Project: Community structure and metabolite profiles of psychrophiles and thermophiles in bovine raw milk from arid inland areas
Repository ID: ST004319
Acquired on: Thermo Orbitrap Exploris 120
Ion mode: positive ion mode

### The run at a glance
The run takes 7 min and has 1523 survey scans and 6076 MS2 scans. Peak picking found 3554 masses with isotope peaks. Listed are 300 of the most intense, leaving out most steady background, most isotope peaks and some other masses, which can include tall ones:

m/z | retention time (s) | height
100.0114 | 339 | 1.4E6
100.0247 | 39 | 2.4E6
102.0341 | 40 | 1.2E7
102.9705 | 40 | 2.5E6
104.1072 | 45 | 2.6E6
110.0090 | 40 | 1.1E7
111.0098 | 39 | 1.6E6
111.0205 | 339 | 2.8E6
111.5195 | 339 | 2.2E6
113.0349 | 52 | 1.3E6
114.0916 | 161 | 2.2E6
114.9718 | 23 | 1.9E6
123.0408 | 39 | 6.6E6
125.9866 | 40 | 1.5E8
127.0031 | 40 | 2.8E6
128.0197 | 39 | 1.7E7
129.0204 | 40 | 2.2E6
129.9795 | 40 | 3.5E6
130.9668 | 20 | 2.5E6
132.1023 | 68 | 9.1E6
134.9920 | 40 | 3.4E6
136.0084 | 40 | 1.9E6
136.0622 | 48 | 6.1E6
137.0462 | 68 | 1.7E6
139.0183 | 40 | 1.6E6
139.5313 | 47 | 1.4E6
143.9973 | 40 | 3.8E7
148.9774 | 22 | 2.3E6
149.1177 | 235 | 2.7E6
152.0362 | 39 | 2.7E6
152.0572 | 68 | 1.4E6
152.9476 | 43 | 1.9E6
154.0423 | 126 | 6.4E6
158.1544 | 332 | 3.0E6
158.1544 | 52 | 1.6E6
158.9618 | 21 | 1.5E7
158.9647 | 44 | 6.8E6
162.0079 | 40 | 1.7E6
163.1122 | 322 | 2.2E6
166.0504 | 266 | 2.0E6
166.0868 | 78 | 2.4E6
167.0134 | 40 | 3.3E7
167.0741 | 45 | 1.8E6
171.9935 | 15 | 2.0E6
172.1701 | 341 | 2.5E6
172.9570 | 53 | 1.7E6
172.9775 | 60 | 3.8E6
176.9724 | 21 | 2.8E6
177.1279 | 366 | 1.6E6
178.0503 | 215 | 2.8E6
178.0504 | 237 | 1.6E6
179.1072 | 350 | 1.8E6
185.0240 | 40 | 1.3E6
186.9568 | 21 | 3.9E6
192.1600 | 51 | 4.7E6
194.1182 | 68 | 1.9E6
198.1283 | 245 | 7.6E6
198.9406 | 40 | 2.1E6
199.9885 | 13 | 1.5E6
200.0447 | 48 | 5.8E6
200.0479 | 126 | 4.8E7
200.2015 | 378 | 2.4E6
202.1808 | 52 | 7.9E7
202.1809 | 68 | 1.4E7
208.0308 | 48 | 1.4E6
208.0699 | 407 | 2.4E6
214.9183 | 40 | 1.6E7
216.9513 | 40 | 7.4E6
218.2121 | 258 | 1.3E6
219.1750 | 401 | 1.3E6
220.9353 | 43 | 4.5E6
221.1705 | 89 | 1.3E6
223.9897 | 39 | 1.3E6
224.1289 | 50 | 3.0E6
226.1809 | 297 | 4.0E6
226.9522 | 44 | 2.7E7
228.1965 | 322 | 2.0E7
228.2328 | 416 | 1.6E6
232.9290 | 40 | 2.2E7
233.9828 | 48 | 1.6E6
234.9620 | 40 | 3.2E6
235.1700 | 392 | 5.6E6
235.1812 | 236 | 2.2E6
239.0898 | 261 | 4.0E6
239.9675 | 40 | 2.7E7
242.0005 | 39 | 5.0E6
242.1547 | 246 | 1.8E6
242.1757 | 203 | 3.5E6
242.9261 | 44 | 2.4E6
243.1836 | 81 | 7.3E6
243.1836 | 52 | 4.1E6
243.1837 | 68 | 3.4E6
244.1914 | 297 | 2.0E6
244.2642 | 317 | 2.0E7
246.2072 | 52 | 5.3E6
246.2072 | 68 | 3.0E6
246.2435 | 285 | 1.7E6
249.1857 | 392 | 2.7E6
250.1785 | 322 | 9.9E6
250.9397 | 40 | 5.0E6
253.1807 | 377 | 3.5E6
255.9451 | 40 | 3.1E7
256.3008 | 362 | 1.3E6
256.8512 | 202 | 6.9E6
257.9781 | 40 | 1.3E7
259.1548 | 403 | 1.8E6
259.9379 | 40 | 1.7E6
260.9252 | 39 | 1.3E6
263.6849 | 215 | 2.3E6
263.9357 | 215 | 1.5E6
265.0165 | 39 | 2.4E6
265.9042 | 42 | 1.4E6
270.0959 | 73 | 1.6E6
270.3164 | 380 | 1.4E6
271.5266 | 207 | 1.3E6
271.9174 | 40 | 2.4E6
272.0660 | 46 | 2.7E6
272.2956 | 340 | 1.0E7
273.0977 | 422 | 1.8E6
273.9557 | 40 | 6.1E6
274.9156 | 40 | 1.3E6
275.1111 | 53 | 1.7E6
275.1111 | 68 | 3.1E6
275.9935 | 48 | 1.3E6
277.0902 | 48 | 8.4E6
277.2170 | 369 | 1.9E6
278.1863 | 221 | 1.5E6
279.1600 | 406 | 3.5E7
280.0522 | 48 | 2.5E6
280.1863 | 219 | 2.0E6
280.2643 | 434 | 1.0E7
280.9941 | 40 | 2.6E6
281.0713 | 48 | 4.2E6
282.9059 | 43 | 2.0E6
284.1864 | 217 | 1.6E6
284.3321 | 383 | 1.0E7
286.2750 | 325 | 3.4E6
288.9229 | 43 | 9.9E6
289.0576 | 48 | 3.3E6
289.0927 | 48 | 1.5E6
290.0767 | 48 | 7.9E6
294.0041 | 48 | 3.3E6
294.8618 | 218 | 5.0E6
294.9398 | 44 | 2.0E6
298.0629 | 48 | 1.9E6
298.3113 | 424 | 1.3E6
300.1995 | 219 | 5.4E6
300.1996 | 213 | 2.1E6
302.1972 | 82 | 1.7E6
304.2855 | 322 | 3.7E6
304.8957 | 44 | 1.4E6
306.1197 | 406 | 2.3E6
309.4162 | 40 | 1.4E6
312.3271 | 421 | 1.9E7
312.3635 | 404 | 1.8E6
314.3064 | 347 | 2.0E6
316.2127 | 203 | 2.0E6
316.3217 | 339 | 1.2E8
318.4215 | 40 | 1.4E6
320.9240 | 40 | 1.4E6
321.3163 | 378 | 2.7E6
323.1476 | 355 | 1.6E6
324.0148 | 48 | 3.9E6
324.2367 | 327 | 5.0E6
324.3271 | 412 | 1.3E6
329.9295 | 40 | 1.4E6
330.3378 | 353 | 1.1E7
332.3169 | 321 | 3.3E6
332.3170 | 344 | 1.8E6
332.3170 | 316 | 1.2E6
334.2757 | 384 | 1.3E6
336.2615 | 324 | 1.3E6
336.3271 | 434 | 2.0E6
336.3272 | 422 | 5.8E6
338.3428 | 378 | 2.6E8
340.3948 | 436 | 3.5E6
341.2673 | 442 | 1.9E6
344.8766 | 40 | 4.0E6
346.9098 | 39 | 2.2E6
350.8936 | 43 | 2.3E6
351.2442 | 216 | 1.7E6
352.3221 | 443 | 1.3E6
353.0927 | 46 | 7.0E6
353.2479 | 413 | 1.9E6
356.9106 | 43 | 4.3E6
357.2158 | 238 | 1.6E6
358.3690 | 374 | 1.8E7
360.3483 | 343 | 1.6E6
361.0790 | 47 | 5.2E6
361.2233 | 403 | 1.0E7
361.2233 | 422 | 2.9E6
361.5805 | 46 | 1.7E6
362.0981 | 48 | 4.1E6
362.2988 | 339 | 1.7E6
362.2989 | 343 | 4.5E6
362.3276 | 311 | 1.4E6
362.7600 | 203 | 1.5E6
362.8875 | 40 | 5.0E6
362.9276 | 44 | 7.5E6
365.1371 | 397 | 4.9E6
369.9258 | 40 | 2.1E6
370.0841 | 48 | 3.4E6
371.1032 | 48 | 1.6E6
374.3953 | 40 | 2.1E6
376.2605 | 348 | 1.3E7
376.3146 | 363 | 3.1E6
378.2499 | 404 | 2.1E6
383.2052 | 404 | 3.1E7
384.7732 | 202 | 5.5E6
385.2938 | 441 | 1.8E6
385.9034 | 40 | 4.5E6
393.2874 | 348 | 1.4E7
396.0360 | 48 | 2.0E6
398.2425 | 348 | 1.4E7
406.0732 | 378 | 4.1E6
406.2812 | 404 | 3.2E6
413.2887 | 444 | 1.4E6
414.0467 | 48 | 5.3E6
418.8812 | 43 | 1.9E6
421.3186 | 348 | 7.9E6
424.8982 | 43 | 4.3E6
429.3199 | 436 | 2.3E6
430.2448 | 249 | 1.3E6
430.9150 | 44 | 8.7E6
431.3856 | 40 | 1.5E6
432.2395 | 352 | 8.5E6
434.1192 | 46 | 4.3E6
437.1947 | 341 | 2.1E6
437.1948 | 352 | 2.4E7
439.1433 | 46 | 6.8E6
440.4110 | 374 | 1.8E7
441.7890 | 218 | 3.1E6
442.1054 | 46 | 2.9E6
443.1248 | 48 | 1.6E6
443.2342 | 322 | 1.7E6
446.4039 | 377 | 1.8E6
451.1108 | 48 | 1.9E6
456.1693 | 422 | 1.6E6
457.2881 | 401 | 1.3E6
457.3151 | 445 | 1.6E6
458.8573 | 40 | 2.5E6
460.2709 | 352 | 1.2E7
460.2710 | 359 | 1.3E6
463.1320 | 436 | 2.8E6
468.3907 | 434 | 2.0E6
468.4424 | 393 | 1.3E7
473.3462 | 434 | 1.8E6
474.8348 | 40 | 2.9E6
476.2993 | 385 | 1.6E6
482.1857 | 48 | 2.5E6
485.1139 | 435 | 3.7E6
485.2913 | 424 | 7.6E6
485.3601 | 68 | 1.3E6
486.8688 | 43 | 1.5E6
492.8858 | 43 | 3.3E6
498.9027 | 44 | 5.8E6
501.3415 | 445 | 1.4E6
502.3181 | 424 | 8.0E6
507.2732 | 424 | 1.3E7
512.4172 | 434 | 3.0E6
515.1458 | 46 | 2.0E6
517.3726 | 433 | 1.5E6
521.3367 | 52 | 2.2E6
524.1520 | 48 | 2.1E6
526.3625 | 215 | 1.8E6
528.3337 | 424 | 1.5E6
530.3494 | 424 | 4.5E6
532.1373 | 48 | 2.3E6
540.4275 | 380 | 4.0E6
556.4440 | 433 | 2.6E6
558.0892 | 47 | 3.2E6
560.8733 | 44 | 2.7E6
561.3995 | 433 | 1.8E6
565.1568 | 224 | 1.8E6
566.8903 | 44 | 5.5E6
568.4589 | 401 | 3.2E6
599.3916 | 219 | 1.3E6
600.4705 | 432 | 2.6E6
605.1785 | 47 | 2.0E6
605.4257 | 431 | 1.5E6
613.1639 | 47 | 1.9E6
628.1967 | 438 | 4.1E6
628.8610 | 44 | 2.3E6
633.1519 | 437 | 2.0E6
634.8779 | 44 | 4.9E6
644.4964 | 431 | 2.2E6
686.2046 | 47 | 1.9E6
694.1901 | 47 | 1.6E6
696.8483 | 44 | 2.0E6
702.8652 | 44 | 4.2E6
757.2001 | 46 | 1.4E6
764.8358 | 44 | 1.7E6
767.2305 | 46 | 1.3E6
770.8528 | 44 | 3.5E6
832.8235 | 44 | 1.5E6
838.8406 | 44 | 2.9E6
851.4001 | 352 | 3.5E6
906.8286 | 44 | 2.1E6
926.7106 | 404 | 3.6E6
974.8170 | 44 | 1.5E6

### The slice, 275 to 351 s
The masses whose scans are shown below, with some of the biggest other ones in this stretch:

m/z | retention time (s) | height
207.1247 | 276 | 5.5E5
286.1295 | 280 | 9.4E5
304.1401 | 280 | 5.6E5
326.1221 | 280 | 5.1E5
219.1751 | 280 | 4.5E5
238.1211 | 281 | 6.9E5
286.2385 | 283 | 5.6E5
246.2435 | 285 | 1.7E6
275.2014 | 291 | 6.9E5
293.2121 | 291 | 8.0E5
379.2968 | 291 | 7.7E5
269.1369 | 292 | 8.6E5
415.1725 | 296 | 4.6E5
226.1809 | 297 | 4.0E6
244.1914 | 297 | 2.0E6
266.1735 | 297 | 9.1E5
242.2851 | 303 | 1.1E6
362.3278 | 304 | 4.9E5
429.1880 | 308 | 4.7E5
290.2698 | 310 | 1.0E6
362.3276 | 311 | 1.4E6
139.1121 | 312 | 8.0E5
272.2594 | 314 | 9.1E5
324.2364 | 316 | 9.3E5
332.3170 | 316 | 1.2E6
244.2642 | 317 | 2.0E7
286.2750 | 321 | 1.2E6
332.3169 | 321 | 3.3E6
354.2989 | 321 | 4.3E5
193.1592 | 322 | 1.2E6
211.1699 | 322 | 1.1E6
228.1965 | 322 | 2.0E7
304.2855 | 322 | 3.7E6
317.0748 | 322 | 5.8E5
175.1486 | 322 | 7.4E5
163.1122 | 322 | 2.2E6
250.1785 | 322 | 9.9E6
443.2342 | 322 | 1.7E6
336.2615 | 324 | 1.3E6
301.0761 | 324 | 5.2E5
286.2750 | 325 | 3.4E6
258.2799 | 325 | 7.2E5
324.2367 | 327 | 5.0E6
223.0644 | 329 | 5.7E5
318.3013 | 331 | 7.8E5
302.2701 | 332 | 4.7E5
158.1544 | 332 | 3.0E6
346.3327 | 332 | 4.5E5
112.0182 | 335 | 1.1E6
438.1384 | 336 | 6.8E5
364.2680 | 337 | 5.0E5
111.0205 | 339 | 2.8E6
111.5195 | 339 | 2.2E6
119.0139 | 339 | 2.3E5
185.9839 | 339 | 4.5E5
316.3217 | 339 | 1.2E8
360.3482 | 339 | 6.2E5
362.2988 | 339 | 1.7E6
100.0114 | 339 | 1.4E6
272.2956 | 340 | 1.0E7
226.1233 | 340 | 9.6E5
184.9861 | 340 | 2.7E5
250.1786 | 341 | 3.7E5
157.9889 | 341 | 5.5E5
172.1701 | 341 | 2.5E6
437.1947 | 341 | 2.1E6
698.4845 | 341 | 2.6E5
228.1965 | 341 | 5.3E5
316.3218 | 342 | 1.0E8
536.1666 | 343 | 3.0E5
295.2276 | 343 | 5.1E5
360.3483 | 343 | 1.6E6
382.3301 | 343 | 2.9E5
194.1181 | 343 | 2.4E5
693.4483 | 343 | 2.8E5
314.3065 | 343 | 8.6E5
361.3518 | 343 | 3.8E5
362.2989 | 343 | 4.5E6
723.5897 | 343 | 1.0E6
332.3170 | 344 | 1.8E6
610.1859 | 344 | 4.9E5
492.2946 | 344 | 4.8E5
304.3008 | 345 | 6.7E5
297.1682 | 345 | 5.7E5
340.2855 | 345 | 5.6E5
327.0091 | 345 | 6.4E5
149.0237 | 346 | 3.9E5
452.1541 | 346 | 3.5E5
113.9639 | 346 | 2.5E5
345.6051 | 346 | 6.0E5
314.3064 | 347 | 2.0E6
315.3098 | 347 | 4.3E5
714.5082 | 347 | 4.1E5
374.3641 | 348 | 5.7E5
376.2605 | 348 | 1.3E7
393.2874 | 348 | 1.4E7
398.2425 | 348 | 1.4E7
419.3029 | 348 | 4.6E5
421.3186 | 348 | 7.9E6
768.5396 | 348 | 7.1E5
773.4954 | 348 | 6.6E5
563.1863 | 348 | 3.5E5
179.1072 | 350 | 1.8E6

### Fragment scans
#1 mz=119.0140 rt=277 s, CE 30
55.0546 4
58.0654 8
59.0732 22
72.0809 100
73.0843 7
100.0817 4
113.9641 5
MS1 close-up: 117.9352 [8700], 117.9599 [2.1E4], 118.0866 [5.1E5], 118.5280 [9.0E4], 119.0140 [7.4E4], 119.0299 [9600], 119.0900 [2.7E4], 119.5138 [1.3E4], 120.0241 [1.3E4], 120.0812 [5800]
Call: No annotation. The spectrum may be mixed.

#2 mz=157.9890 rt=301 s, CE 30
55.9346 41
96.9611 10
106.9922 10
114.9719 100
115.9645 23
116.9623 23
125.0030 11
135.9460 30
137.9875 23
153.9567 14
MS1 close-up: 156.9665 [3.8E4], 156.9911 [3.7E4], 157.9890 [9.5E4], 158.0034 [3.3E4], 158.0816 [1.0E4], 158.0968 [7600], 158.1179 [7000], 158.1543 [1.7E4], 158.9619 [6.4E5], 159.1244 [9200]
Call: Reads as inorganic or metal-containing ion.

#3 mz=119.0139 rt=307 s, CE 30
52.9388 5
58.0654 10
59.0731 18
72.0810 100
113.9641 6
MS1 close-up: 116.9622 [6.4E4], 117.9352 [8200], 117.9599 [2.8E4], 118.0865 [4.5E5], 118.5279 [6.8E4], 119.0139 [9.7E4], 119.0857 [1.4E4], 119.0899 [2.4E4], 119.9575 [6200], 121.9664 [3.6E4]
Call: Unassigned. The spectrum may be mixed.

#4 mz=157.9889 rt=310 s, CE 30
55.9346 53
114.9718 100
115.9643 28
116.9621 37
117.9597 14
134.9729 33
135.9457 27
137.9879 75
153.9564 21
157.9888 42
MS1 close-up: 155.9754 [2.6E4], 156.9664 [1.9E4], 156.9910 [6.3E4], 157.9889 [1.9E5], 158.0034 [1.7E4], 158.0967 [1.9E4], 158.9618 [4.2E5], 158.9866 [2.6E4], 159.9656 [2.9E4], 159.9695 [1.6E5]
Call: Reads as inorganic or metal-containing ion.

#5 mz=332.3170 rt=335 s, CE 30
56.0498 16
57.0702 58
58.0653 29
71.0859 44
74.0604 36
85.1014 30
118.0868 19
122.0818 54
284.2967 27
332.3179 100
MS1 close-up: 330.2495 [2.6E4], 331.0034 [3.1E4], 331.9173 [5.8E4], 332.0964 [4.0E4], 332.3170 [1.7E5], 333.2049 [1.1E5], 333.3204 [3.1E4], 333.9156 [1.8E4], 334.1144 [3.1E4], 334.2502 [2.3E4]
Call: Assigned ions: 122.0818 C4H12NO3+, 57.0702 C4H9+. Ion formula C19H42NO3+; adduct and structure open.

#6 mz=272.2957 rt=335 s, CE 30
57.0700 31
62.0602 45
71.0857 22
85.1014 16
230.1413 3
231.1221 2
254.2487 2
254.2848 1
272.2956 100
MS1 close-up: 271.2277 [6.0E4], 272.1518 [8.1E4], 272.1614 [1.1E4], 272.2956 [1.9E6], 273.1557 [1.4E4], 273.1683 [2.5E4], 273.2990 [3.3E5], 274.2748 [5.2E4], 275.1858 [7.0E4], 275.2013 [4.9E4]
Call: Assigned ions: 62.0602 C2H8NO+, 57.0700 C4H9+. C17H38NO+; most likely C17H37NO as [M+H]+. No structure assigned.
Possible structures for C17H37NO [M+H]+ (probability):
- CCCCCCCCCCCCCC(C)NCCO (in silico) (0.12)
- 2-pentadecoxyethanamine, CCCCCCCCCCCCCCCOCCN (0.10)
- something else (0.78)

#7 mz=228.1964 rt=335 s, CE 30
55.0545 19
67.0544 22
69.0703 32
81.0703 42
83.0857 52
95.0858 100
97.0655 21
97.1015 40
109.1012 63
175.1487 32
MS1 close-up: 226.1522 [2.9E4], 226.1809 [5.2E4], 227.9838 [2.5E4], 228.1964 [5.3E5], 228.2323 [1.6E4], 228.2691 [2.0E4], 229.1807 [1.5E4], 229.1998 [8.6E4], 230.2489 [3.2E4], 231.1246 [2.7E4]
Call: Assigned product ions: 109.1012 C8H13+, 97.1015 C7H13+, 95.0858 C7H11+, 83.0857 C6H11+, 81.0703 C6H9+, 69.0703 C5H9+. Ion formula C13H26NO2+; adduct and structure open.

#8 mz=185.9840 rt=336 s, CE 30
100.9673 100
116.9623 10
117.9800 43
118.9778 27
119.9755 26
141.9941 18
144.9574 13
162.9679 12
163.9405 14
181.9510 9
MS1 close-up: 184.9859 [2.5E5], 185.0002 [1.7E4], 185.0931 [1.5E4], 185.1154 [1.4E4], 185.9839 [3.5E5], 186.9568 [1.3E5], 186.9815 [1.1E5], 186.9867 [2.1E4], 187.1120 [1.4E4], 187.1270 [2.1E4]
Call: Reads as inorganic or metal-containing ion.

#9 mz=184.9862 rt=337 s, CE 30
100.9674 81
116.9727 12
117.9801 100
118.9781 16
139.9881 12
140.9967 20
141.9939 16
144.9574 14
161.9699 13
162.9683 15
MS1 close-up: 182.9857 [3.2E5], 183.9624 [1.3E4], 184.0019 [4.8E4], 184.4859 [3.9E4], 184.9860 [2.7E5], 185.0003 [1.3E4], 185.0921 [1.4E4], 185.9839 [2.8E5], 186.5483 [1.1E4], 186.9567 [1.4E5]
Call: Reads as inorganic or metal-containing ion.

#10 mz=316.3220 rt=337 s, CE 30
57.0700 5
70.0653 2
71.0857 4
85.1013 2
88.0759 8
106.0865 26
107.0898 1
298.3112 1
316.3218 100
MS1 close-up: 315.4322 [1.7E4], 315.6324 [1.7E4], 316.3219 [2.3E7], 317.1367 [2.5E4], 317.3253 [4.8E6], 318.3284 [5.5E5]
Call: Ion formula C19H42NO2+; adduct and structure open.

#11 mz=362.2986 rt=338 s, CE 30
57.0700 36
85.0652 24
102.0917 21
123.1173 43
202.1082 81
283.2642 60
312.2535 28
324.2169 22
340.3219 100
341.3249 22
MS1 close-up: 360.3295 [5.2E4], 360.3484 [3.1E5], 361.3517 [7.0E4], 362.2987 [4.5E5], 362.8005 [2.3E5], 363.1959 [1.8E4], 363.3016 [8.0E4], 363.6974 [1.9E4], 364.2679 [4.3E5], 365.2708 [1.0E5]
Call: Reads as multiply charged ion. This ion alone may not settle the call.

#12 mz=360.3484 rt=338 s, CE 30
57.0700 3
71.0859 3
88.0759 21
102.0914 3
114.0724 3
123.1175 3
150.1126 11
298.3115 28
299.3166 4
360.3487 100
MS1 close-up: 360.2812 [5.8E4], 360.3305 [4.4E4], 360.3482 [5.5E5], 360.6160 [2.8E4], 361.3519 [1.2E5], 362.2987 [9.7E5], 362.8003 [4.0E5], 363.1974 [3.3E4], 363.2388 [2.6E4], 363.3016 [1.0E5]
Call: C21H46NO3+; most likely C21H45NO3 as [M+H]+. No structure assigned.
Possible structures for C21H45NO3 [M+H]+ (probability):
- CCCCCCCCCCCCCCCN(CCO)CCOCCO (in silico) (0.21)
- something else (0.79)

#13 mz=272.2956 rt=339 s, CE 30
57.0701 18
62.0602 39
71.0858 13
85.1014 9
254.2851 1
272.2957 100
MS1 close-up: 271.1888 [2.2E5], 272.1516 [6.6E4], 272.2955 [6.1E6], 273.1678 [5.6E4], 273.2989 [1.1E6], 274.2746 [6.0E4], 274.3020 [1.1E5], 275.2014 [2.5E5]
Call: C17H38NO+; most likely C17H37NO as [M+H]+. No structure assigned.
Possible structures for C17H37NO [M+H]+ (probability):
- CCCCCCCCCCCCCC(C)NCCO (in silico) (0.12)
- 2-pentadecoxyethanamine, CCCCCCCCCCCCCCCOCCN (0.10)
- something else (0.78)

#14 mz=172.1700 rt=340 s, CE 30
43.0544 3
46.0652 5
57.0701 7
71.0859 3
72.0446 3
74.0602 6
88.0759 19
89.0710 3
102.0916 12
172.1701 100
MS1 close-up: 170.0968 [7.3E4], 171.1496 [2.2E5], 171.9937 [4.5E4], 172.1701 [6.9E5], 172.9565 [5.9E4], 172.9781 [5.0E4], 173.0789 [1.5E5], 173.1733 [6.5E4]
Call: Peaks explained: 102.0916 C5H12NO+, 88.0759 C4H10NO+, 74.0602 C3H8NO+, 72.0446 C3H6NO+, 57.0701 C4H9+, 46.0652 C2H8N+. [M+H]+ of C10H21NO, probably Decanamide, CCCCCCCCCC(N)=O.
Possible structures for C10H21NO [M+H]+ (probability):
- Decanamide, CCCCCCCCCC(N)=O (0.71)
- something else (0.29)

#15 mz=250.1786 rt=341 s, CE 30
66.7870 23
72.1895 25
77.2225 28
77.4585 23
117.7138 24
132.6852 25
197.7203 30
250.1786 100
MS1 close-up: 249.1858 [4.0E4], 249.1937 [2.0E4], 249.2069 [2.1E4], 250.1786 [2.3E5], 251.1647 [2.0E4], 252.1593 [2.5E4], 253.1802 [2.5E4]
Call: Ion formula C13H25NNaO2+; adduct and structure open. This ion alone may not settle the call. Much of the strong signal is not assigned to this ion.

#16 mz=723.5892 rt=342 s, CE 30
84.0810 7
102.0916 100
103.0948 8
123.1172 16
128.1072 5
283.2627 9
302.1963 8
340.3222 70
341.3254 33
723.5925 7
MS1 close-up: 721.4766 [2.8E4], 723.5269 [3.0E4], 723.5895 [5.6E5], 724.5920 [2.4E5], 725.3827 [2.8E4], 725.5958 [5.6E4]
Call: Ion formula probably C42H79N2O7+.

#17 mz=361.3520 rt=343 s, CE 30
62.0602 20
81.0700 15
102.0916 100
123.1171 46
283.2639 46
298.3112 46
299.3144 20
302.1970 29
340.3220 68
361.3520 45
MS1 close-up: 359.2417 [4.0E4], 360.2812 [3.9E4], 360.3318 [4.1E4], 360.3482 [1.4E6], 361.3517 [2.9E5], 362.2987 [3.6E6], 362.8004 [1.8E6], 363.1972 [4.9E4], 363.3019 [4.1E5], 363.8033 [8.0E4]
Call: Ion formula C21H46NO3+; adduct and structure open. The selected precursor is its M+1 isotope peak.

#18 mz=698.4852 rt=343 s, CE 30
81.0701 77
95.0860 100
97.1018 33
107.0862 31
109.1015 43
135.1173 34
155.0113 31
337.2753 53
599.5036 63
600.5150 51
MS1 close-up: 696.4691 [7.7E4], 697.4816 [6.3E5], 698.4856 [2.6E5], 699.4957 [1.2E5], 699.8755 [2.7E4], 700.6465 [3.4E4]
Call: Tentatively the lipid PA 36:4 (C39H69O8P, [M+H]+). The selected precursor is its M+1 isotope peak.

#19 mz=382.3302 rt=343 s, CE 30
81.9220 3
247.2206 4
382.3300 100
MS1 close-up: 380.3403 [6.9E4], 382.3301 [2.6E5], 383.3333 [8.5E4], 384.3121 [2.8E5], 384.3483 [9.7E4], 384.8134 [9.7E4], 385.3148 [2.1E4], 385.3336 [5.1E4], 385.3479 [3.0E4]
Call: Ion formula C21H45NNaO3+; adduct and structure open. This ion alone may not settle the call.

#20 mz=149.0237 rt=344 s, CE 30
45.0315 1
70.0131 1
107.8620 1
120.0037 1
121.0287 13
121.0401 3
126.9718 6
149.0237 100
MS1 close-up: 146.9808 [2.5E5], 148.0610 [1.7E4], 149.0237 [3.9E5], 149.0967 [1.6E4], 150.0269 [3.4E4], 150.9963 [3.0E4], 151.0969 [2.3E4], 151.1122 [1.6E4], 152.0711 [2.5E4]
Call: Mass differences fit CO to 121.0287. Ion formula probably C8H5O3+. May be an in-source fragment.

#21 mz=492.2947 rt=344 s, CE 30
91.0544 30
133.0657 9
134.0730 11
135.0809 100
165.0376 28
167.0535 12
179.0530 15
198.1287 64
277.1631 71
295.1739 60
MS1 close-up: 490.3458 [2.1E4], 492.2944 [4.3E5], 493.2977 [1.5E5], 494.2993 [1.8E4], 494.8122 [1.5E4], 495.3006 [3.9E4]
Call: Assigned product ions: 295.1739 C17H27O2S+, 277.1631 C17H25OS+, 198.1287 C14H16N+, 165.0376 C9H9OS+, 135.0809 C9H11O+, 91.0544 C7H7+. Ion formula probably C31H42NO2S+.

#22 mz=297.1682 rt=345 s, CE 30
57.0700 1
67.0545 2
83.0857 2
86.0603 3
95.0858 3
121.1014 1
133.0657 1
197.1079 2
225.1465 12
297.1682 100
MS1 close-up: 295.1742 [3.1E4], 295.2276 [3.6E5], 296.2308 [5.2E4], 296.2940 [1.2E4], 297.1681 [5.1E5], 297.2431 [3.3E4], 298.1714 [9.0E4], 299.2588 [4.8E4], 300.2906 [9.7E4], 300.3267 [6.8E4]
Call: Ion formula probably C14H26NaO5+.

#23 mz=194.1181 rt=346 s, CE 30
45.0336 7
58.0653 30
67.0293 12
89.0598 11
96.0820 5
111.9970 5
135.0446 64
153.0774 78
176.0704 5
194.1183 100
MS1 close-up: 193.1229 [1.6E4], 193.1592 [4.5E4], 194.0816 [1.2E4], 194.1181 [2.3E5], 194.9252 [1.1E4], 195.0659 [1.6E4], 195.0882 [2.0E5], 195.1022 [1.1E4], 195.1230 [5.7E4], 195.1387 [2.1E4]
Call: Mass differences fit C3H9N to 135.0446. Fragments: 135.0446 C8H7O2+, 58.0653 C3H8N+. C11H16NO2+; most likely C11H16NO2 as [M]+. No structure assigned.
Possible structures for C11H16NO2 [M]+ (probability):
- (3-carboxyphenyl)methyl-trimethylazanium, C[N+](C)(C)Cc1cccc(C(=O)O)c1 (0.23)
- (4-carboxyphenyl)methyl-trimethylazanium, C[N+](C)(C)Cc1ccc(C(=O)O)cc1 (0.23)
- something else (0.54)

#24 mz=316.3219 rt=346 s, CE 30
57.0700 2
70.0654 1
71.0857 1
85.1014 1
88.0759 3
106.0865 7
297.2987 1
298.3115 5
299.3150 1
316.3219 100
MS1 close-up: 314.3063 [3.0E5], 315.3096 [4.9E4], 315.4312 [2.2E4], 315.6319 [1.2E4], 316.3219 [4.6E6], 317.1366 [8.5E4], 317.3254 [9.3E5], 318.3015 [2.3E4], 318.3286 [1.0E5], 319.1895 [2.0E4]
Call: Mass differences fit H2O to 298.3115. Tentatively 2-[2-hydroxyethyl(pentadecyl)amino]ethanol, CCCCCCCCCCCCCCCN(CCO)CCO or a related isomer (C19H41NO2, [M+H]+).

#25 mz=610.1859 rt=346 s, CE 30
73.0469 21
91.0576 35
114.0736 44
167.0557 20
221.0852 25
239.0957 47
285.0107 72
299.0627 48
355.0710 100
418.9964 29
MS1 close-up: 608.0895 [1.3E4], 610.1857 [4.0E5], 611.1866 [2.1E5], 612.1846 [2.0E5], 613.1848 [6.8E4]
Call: Reads as siloxane background ion.

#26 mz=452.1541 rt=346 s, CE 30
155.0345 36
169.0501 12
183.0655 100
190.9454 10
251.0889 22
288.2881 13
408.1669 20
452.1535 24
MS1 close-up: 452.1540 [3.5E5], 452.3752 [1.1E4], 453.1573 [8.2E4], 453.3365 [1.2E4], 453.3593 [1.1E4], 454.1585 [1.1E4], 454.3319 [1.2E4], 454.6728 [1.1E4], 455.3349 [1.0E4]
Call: Small ions: 169.0501 C8H9O4+, 155.0345 C7H7O4+.

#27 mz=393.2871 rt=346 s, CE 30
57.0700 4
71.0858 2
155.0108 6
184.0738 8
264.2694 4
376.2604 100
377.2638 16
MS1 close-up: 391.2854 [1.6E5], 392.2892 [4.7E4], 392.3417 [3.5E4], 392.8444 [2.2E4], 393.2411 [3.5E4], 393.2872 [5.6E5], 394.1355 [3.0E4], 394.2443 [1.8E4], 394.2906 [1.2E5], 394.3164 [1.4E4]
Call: Mass differences fit NH3 to 376.2604. [M+NH4]+ of C21H33N3O3; best candidate, uncertain: CC(C)(C)C(=O)Nc1cc(NC(=O)C(C)(C)C)cc(NC(=O)C(C)(C)C)c1. This ion alone may not settle the call.

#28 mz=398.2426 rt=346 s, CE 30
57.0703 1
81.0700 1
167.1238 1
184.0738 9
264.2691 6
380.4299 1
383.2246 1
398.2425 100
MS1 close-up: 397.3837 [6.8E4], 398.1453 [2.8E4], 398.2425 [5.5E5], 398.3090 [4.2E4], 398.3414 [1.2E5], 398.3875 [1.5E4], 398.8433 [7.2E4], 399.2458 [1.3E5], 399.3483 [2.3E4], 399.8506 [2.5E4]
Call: Elutes with scan 27, and together they fit one molecule, C21H33N3O3, as [M+NH4]+ there and [M+Na]+ here. From this scan alone: Small ions: 81.0700 C6H9+, 57.0703 C4H9+.

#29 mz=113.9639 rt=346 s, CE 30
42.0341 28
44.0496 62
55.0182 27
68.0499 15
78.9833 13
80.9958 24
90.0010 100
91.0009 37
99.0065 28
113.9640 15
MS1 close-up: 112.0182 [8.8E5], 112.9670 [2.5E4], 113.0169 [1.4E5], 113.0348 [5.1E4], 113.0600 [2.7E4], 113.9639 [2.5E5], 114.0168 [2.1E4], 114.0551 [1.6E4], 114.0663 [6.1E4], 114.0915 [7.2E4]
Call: Unknown.

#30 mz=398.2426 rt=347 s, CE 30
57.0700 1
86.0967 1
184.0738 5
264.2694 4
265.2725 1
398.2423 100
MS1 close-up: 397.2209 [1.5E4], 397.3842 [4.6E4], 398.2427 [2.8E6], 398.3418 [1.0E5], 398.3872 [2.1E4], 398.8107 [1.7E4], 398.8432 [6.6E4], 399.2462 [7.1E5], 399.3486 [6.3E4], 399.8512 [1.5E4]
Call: Comes out with scan 27, and together they fit one molecule, C21H33N3O3, as [M+NH4]+ there and [M+Na]+ here. From this scan alone: Small ions: 86.0967 C5H12N+, 57.0700 C4H9+.

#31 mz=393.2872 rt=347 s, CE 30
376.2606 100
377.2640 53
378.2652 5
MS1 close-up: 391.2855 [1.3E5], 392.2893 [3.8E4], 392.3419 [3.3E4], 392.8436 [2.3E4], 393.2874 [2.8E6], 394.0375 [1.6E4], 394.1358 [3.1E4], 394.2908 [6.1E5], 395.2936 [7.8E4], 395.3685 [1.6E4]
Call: Mass differences fit NH3 to 376.2606. Ion formula probably C21H37N4O3+.
Possible structures for C21H33N3O3 [M+NH4]+ (probability):
- CC(C)(C)C(=O)Nc1cc(NC(=O)C(C)(C)C)cc(NC(=O)C(C)(C)C)c1 (0.46)
- something else (0.54)

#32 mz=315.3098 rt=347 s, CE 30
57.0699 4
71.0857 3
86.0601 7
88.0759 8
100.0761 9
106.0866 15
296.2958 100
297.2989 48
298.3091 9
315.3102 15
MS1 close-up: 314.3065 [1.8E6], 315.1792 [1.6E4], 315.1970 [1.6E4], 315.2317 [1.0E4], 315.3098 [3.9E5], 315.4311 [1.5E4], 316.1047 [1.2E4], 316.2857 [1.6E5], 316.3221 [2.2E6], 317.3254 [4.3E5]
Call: C19H40NO2+; most likely C19H39NO2 as [M+H]+. No structure assigned. The selected precursor is its M+1 isotope peak.

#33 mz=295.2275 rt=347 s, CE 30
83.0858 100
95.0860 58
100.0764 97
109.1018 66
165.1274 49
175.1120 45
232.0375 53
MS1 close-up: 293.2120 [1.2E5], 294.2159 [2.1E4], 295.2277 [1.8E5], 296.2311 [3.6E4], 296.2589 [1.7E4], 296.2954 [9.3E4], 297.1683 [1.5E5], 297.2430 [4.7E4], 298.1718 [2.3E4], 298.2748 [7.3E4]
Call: Peaks explained: 165.1274 C11H17O+, 109.1018 C8H13+, 95.0860 C7H11+, 83.0858 C6H11+. Ion formula probably C18H31O3+.
Possible structures for C18H30O3 [M+H]+ (probability):
- 14-pentyl-1-oxacyclotetradec-10-ene-2,13-dione, CCCCCC1OC(=O)CCCCCCCC=CCC1=O (0.13)
- something else (0.87)

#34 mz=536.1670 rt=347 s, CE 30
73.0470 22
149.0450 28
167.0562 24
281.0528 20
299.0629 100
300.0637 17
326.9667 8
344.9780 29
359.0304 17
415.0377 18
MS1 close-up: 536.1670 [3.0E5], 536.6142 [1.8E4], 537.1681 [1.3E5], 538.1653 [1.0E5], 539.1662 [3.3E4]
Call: Small ions: 149.0450 C5H9O5+.

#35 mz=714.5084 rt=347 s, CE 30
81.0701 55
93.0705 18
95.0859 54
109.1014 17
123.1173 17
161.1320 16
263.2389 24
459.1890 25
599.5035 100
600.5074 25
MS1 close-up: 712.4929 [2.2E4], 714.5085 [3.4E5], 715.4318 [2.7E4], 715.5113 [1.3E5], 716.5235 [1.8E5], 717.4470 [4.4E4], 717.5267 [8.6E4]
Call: Assigned ions: 95.0859 C7H11+, 81.0701 C6H9+. Ion formula C39H73NO8P+; adduct and structure open.

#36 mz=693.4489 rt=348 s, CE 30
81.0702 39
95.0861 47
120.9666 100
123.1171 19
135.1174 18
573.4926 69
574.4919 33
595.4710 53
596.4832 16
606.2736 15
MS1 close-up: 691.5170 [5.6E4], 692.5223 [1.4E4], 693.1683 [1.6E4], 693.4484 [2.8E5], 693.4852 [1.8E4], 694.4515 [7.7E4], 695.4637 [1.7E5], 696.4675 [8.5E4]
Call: Mass differences fit H3PO4 to 595.4710. Ion formula C37H67NaO8P+; adduct and structure open.

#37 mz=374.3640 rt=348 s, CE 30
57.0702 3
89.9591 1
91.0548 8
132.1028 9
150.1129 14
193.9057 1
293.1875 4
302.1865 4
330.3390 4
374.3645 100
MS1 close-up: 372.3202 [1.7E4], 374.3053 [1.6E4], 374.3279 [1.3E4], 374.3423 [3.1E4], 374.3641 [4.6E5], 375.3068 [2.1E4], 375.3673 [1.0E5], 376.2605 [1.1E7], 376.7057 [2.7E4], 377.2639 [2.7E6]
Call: Tentatively hexadecyl-tris(2-hydroxyethyl)azanium, CCCCCCCCCCCCCCCC[N+](CCO)(CCO)CCO or a related isomer (C22H48NO3, [M]+). Class: Organonitrogen compounds.

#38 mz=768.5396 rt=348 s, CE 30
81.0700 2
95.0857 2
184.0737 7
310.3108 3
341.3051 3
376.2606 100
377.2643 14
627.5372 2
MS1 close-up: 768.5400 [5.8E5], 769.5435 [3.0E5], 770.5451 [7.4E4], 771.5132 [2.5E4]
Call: Comes out with scan 27, and the two masses fit one molecule, C21H33N3O3, as [M+NH4]+ there and [2M+NH4]+ here. [2M+NH4]+ of C21H33N3O3, probably CC(C)(C)C(=O)Nc1cc(NC(=O)C(C)(C)C)cc(NC(=O)C(C)(C)C)c1. This ion alone may not settle the call.

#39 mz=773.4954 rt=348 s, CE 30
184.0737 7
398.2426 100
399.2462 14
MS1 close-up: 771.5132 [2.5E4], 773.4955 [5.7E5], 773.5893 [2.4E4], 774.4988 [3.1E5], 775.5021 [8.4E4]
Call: Appears at about the same time as scan 38, and together they fit one molecule, C21H33N3O3, as [2M+NH4]+ there and [2M+Na]+ here. [2M+Na]+ of C21H33N3O3, probably CC(C)(C)C(=O)Nc1cc(NC(=O)C(C)(C)C)cc(NC(=O)C(C)(C)C)c1. This ion alone may not settle the call.

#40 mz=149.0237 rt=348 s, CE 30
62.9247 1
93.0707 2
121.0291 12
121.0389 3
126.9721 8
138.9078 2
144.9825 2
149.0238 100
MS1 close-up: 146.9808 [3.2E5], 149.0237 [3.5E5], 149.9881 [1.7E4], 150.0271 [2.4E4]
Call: Mass differences fit CO to 121.0291. Ion formula C8H5O3+; adduct and structure open.

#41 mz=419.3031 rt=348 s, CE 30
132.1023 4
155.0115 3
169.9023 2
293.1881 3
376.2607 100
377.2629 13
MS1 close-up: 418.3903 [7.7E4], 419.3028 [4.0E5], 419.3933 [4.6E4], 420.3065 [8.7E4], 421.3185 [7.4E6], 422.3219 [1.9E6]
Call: Ion formula probably C23H39N4O3+. A better scan would help confirm this.

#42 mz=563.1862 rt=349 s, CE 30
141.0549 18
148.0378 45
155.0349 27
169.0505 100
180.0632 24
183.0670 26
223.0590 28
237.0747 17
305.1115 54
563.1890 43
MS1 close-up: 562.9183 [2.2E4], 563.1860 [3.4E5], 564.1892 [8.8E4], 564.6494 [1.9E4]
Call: Small ions: 169.0505 C8H9O4+, 141.0549 C7H9O3+.

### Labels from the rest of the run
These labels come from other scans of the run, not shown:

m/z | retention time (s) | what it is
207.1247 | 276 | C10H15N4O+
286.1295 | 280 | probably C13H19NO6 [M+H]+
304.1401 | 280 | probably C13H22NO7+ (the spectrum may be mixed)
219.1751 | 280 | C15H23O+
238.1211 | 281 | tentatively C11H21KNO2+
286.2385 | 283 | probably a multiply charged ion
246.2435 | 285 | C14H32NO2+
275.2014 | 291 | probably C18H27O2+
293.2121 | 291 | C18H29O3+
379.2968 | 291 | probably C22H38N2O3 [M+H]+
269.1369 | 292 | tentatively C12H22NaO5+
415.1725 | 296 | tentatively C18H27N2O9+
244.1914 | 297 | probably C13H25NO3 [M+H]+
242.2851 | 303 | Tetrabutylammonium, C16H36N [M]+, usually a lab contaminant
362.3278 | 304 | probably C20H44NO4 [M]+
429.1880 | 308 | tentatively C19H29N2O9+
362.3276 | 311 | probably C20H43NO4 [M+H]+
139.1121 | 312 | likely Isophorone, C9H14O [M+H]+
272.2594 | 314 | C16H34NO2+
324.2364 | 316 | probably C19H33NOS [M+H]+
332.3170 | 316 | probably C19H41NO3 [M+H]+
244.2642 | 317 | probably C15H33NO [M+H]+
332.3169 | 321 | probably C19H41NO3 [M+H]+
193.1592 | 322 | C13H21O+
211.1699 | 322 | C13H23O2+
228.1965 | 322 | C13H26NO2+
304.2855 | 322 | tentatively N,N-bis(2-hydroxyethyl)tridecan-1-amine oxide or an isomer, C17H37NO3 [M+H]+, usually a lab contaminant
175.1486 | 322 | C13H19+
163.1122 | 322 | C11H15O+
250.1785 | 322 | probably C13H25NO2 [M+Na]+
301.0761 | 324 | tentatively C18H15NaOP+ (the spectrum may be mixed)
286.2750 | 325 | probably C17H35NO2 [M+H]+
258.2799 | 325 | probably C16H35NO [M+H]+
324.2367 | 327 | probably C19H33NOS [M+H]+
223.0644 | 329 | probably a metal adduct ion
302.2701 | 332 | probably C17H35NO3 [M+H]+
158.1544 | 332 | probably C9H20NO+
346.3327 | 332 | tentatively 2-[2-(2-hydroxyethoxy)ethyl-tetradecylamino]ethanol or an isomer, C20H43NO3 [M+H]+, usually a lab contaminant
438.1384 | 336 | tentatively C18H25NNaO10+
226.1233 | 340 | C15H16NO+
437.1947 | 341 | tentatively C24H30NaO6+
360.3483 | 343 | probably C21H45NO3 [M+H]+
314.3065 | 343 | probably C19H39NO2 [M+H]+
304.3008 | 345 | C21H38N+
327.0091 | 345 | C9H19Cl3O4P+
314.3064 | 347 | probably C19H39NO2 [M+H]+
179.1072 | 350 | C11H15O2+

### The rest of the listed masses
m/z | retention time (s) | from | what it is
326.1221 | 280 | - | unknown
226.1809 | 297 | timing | probably [M+H-H2O]+ of the molecule that gives 244.1914 (C13H25NO3)
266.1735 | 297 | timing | probably [M+Na]+ of the molecule that gives 244.1914 (C13H25NO3)
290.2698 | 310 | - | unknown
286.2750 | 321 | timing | probably [M+H-H2O]+ of the molecule that gives 304.2855 (C17H37NO3), usually a lab contaminant
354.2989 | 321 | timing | probably [M+Na]+ of the molecule that gives 332.3169 (C19H41NO3)
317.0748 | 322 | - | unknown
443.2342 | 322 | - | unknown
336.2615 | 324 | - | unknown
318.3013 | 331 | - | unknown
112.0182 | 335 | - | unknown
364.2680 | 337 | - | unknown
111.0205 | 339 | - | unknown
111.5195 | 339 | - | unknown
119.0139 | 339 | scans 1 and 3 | unknown
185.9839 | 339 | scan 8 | probably an inorganic or metal-containing ion
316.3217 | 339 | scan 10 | C19H42NO2+
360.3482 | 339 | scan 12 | probably C21H45NO3 [M+H]+
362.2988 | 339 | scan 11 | probably a multiply charged ion
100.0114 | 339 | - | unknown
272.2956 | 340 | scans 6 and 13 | probably C17H37NO [M+H]+
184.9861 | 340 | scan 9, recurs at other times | probably an inorganic or metal-containing ion (perhaps background, or a peak's tail)
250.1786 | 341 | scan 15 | probably C13H25NNaO2+ (the spectrum may be mixed)
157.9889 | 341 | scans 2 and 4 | probably an inorganic or metal-containing ion
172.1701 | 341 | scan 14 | likely Decanamide, C10H21NO [M+H]+
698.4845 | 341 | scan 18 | perhaps an isotope peak of C39H70O8P+
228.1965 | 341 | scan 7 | C13H26NO2+
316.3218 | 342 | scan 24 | tentatively 2-[2-hydroxyethyl(pentadecyl)amino]ethanol or an isomer, C19H41NO2 [M+H]+, usually a lab contaminant
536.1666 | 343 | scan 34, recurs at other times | unknown (perhaps background, or a peak's tail)
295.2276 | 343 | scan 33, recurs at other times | tentatively C18H31O3+ (perhaps background, or a peak's tail)
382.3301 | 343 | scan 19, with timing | probably [M+Na]+ of the molecule that gives 360.3483 (C21H45NO3)
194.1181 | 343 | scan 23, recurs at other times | probably C11H16NO2 [M]+ (perhaps background, or a peak's tail)
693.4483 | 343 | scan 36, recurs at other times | probably C37H67NaO8P+ (perhaps background, or a peak's tail)
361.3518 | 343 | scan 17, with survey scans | probably an isotope peak of 360.3483
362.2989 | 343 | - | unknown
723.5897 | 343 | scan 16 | tentatively C42H79N2O7+
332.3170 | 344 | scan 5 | C19H42NO3+
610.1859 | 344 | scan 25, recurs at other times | probably a siloxane background ion (perhaps background, or a peak's tail)
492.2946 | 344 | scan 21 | tentatively C31H42NO2S+
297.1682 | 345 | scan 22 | tentatively C14H26NaO5+
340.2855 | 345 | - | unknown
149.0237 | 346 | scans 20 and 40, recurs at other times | tentatively C8H5O3+ (perhaps background, or a peak's tail)
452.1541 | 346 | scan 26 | unknown
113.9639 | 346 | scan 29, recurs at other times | unknown (perhaps background, or a peak's tail)
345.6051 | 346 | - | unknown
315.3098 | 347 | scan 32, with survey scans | probably an isotope peak of 314.3064
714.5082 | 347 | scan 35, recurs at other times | C39H73NO8P+ (perhaps background, or a peak's tail)
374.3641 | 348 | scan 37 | tentatively hexadecyl-tris(2-hydroxyethyl)azanium or an isomer, C22H48NO3 [M]+, usually a lab contaminant
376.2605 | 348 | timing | probably [M+H]+ of the molecule that gives 768.5396 (C21H33N3O3), usually a lab contaminant
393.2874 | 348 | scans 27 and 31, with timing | probably [M+NH4]+ of the molecule that gives 768.5396 (C21H33N3O3), usually a lab contaminant
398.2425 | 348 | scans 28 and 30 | unknown
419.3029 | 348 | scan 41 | tentatively C23H39N4O3+
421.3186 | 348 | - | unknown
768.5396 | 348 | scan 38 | likely CC(C)(C)C(=O)Nc1cc(NC(=O)C(C)(C)C)cc(NC(=O)C(C)(C)C)c1, C21H33N3O3 [2M+NH4]+, usually a lab contaminant
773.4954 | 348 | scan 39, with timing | probably [2M+Na]+ of the molecule that gives 768.5396 (C21H33N3O3), usually a lab contaminant
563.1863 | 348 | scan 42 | unknown

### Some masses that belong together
- At 297 s, 3 masses probably come from one molecule, C13H25NO3: 244.1914 [M+H]+, 266.1735 [M+Na]+ and 226.1809 [M+H-H2O]+.
- At 321 s, 2 masses probably come from one molecule, C19H41NO3: 332.3169 [M+H]+ and 354.2989 [M+Na]+.
- At 322 s, 2 masses probably come from one molecule, tentatively N,N-bis(2-hydroxyethyl)tridecan-1-amine oxide or an isomer (C17H37NO3), usually a lab contaminant: 304.2855 [M+H]+ and 286.2750 [M+H-H2O]+.
- At 343 s, 2 masses probably come from one molecule, C21H45NO3: 360.3483 [M+H]+ and 382.3301 [M+Na]+.
- At 348 s, 4 masses probably come from one molecule, likely CC(C)(C)C(=O)Nc1cc(NC(=O)C(C)(C)C)cc(NC(=O)C(C)(C)C)c1 (C21H33N3O3), usually a lab contaminant: 768.5396 [2M+NH4]+, 376.2605 [M+H]+, 393.2874 [M+NH4]+ and 773.4954 [2M+Na]+.